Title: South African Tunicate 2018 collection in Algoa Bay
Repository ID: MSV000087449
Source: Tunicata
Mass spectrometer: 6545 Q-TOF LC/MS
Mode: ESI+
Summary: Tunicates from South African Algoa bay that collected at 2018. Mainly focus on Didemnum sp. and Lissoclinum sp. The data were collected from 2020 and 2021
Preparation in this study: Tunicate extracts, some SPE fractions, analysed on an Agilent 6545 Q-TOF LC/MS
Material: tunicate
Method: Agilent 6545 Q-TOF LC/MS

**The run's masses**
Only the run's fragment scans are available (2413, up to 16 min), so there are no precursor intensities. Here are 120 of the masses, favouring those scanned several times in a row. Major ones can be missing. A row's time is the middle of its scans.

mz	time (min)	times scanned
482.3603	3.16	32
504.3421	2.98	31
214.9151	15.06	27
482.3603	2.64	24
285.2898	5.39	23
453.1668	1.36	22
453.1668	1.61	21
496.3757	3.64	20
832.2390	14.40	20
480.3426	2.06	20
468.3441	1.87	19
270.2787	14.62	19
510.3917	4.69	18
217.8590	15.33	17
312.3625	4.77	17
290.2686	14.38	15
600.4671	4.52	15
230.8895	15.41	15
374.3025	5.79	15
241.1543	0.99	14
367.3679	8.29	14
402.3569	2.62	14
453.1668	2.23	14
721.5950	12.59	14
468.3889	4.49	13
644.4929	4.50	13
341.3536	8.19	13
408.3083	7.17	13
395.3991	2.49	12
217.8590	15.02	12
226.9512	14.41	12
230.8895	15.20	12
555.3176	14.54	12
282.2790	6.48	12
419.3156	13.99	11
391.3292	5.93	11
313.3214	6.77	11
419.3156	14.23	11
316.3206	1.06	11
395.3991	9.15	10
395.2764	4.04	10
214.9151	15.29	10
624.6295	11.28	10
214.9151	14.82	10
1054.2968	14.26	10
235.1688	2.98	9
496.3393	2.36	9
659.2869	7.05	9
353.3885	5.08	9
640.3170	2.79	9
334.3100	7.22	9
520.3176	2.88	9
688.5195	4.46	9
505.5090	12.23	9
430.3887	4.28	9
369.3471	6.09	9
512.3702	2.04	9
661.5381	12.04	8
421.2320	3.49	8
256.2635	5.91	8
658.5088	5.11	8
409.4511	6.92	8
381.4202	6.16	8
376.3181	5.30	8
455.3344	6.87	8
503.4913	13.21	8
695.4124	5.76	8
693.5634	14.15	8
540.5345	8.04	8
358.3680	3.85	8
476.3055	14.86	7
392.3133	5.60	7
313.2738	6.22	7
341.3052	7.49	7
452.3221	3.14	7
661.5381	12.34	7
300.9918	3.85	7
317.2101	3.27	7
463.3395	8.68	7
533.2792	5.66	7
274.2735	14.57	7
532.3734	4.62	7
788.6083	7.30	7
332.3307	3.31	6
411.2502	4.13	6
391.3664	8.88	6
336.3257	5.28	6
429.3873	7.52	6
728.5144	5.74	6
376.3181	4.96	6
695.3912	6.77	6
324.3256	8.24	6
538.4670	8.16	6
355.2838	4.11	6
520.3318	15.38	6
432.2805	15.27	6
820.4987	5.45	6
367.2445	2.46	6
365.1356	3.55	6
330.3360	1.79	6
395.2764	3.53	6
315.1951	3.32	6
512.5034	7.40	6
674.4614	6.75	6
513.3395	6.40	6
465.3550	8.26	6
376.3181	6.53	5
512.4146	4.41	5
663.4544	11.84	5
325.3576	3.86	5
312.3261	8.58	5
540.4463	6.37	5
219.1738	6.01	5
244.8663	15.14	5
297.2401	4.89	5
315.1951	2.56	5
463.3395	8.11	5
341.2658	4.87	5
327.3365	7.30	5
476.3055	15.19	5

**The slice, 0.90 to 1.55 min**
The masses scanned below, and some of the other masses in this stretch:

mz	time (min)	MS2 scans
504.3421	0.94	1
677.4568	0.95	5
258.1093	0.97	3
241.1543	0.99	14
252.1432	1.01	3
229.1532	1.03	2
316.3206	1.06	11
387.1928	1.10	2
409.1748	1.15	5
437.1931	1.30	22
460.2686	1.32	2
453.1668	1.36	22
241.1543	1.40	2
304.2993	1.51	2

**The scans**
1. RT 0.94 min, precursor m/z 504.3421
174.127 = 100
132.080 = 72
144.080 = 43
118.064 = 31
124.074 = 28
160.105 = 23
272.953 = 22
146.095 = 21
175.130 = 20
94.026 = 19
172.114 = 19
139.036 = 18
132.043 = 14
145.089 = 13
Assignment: Fragments with one fitting formula: 174.127 C12H16N+, 144.080 C10H10N+, 132.080 C9H10N+. No confident formula. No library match.

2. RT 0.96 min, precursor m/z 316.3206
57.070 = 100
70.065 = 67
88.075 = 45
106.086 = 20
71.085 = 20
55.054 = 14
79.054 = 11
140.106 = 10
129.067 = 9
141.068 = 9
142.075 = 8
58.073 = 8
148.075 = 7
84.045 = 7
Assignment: The ion is C19H42NO2+.
Fragment ions: 55.054 = C4H7+ | 57.070 = C4H9+ | 71.085 = C5H11+ | 79.054 = C6H7+

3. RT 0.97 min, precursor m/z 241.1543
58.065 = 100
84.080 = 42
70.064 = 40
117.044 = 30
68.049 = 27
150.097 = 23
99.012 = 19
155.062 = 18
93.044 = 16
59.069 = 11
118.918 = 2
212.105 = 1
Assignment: The ion is C12H21N2O3+.
Fragment ions: 58.065 = C3H8N+ | 68.049 = C4H6N+ | 70.064 = C4H8N+ | 84.080 = C5H10N+ | 93.044 = C5H5N2+ | 117.044 = C7H5N2+

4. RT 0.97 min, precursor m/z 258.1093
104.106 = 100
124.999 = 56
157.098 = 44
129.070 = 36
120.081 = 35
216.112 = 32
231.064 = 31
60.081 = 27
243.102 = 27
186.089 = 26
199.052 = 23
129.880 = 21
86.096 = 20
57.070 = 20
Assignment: Tentative composition C8H21NO6P+. Likely class: Glycerophospholipids.
Fragment ions: 57.070 = C4H9+ | 60.081 = C3H10N+ | 86.096 = C5H12N+ | 104.106 = C5H14NO+ | 120.081 = C8H10N+ | 124.999 = C2H6O4P+ | 186.089 = C5H17NO4P+

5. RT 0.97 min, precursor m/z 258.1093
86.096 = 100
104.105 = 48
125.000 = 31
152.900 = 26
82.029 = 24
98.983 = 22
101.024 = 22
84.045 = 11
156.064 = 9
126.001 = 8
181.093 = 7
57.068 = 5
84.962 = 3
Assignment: The ion is C8H21NO6P+. Likely class: Glycerophospholipids.
Fragment ions: 82.029 = C4H4NO+ | 84.045 = C4H6NO+ | 86.096 = C5H12N+ | 98.983 = H4O4P+ | 125.000 = C2H6O4P+

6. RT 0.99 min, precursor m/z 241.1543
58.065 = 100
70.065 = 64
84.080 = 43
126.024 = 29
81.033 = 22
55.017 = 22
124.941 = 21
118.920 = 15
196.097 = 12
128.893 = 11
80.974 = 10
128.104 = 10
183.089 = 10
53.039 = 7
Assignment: The ion is C12H21N2O3+.
Fragment ions: 53.039 = C4H5+ | 55.017 = C3H3O+ | 58.065 = C3H8N+ | 70.065 = C4H8N+ | 81.033 = C5H5O+ | 84.080 = C5H10N+ | 196.097 = C10H14NO3+

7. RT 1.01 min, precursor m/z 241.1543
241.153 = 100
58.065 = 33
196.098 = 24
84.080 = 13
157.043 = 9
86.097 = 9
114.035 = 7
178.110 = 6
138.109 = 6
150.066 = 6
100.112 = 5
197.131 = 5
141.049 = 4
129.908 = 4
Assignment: Tentative composition C12H21N2O3+.
Fragment ions: 58.065 = C3H8N+ | 84.080 = C5H10N+ | 86.097 = C5H12N+ | 100.112 = C6H14N+ | 178.110 = C10H14N2O+• | 196.098 = C10H14NO3+ | 241.153 = precursor

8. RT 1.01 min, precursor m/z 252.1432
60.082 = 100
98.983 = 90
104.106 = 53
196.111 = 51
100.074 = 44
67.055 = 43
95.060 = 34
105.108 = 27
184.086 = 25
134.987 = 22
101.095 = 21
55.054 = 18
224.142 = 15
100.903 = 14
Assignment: Fragments with one fitting formula: 95.060 C5H7N2+, 67.055 C5H7+, 55.054 C4H7+. No confident formula. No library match.

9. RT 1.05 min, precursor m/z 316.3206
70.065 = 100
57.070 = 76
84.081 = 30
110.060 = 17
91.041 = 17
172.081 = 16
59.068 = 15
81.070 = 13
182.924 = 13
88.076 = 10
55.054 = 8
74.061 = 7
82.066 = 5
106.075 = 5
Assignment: The ion is C19H42NO2+. Likely class: Fatty Acyls.
Fragment ions: 55.054 = C4H7+ | 57.070 = C4H9+ | 81.070 = C6H9+

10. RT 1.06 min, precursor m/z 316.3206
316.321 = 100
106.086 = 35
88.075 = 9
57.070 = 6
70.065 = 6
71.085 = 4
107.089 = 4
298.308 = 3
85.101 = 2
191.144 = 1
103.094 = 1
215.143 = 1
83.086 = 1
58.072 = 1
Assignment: The ion is C19H42NO2+.
Fragment ions: 57.070 = C4H9+ | 71.085 = C5H11+ | 85.101 = C6H13+ | 316.321 = precursor

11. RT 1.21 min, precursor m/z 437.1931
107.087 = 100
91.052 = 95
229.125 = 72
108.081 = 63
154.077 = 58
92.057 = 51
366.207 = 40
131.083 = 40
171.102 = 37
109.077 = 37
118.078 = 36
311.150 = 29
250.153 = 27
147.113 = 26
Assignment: Tentative composition C24H30NaO6+. This scan alone may not settle the call.

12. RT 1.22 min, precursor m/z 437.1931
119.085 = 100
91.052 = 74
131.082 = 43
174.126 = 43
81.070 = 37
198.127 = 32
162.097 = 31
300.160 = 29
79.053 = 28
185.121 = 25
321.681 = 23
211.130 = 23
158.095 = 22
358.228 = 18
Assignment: Tentative composition C24H30NaO6+.
Fragment ions: 79.053 = C6H7+ | 81.070 = C6H9+ | 119.085 = C9H11+ | 211.130 = C10H20NaO3+

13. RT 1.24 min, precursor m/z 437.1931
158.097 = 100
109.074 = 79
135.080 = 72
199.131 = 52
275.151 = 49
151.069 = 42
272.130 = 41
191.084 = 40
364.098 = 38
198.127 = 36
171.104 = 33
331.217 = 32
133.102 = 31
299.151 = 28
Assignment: Tentative composition C24H30NaO6+. This scan alone may not settle the call. Some main peaks are unassigned, so the spectrum may be mixed.

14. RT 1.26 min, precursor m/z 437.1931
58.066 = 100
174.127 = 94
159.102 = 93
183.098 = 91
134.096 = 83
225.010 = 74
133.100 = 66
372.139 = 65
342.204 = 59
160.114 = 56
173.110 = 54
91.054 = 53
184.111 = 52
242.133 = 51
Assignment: Fragments with one fitting formula: 174.127 C12H16N+, 159.102 C8H15O3+, 134.096 C9H12N+, 133.100 C10H13+, 91.054 C7H7+. Possible markers: 91.054 (benzyl or tropylium). No confident formula. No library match.

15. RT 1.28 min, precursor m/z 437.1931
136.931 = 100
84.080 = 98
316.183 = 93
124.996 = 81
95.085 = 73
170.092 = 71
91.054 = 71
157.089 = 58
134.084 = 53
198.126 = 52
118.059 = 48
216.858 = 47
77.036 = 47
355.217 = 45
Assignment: Fragments with one fitting formula: 170.092 C7H12N3O2+, 95.085 C7H11+, 91.054 C7H7+, 84.080 C5H10N+. Possible markers: 91.054 (benzyl or tropylium), 84.080 (lysine or pipecolate immonium). No confident formula. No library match.

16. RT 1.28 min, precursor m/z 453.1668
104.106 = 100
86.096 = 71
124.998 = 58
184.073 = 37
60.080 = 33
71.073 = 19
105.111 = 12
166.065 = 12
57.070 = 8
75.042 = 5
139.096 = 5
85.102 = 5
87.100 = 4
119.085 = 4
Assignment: Fragments with one fitting formula: 104.106 C5H14NO+, 86.096 C5H12N+, 60.080 C3H10N+, 57.070 C4H9+. Possible markers: 104.106 (choline). No confident formula. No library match.

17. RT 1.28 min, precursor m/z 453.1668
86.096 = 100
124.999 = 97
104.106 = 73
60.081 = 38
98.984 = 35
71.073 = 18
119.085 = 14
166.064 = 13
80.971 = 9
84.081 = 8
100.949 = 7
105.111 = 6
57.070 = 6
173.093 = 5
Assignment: Fragments with one fitting formula: 119.085 C9H11+, 104.106 C5H14NO+, 86.096 C5H12N+, 84.081 C5H10N+, 60.081 C3H10N+, 57.070 C4H9+. Possible markers: 104.106 (choline), 86.096 (leucine or isoleucine immonium). No confident formula. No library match.

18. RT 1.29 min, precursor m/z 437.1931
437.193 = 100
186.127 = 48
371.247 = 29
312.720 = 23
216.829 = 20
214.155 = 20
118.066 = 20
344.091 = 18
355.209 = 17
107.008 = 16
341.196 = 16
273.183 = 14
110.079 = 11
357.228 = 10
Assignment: Tentative composition C24H30NaO6+. This scan alone may not settle the call.

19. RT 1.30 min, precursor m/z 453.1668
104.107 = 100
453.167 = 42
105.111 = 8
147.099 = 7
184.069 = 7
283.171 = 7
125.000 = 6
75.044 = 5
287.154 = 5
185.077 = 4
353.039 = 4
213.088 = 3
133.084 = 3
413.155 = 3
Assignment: Tentative composition C24H30KO6+. This scan alone may not settle the call. Some main peaks are unassigned, so the spectrum may be mixed.

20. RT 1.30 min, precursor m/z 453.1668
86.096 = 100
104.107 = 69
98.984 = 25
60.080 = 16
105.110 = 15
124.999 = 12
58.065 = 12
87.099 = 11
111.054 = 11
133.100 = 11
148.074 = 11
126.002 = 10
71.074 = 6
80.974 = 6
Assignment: Fragments with one fitting formula: 111.054 C5H7N2O+, 104.107 C5H14NO+, 86.096 C5H12N+, 60.080 C3H10N+, 58.065 C3H8N+. Possible markers: 104.107 (choline), 86.096 (leucine or isoleucine immonium). No confident formula. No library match.

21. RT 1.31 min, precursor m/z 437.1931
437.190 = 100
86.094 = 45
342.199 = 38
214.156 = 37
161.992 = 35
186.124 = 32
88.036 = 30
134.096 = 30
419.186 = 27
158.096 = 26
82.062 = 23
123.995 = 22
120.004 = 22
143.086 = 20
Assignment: Fragments with one fitting formula: 158.096 C11H12N+, 134.096 C9H12N+. No confident formula. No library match.

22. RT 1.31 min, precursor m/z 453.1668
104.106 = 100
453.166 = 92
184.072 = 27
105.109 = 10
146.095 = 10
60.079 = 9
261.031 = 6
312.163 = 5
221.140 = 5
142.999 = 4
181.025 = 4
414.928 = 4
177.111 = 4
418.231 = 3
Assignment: Tentative composition C24H30KO6+. This scan alone may not settle the call.

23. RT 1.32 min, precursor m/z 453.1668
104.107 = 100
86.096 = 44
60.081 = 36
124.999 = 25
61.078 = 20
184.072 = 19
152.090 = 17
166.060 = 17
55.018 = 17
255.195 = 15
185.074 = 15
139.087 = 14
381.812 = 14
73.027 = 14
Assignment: Fragments with one fitting formula: 139.087 C7H11N2O+, 104.107 C5H14NO+, 86.096 C5H12N+, 60.081 C3H10N+, 55.018 C3H3O+. Possible markers: 104.107 (choline). No confident formula. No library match.

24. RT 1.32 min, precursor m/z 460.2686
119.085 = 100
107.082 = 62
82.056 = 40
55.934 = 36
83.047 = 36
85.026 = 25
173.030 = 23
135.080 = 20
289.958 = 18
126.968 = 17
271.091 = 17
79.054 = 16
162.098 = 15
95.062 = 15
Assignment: The ion is C26H38NO6+. Some main peaks are unassigned, so the spectrum may be mixed.

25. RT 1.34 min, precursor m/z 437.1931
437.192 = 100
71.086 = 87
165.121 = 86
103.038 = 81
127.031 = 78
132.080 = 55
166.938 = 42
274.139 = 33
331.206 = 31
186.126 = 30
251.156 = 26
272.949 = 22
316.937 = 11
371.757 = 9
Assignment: Tentative composition C24H30NaO6+. This scan alone may not settle the call.

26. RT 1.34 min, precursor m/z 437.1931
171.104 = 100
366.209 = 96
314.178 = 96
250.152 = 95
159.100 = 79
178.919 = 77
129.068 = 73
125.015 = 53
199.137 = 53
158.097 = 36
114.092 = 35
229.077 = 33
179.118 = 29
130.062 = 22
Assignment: Tentative composition C24H30NaO6+. This scan alone may not settle the call. Some main peaks are unassigned, so the spectrum may be mixed.

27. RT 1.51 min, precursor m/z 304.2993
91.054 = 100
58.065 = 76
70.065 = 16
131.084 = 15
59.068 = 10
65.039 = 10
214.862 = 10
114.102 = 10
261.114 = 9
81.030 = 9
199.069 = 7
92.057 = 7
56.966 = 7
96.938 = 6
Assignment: The ion is C21H38N+. Likely class: Benzene and substituted derivatives.
Fragment ions: 58.065 = C3H8N+ | 65.039 = C5H5+ | 70.065 = C4H8N+ | 91.054 = C7H7+

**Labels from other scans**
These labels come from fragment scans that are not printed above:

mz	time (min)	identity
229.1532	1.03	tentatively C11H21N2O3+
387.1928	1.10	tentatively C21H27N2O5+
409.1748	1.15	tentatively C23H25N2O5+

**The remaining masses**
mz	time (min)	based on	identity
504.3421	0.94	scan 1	no label
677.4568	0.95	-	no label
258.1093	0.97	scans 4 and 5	tentatively C8H21NO6P+
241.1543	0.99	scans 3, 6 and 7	C12H21N2O3+
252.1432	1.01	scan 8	no label
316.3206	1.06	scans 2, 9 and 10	C19H42NO2+
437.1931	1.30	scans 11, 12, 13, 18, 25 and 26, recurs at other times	tentatively C24H30NaO6+ (perhaps background, or a peak's tail)
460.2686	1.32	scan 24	probably C26H38NO6+ (the spectrum may be mixed)
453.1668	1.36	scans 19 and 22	tentatively C24H30KO6+ (the spectrum may be mixed)
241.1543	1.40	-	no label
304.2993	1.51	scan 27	C21H38N+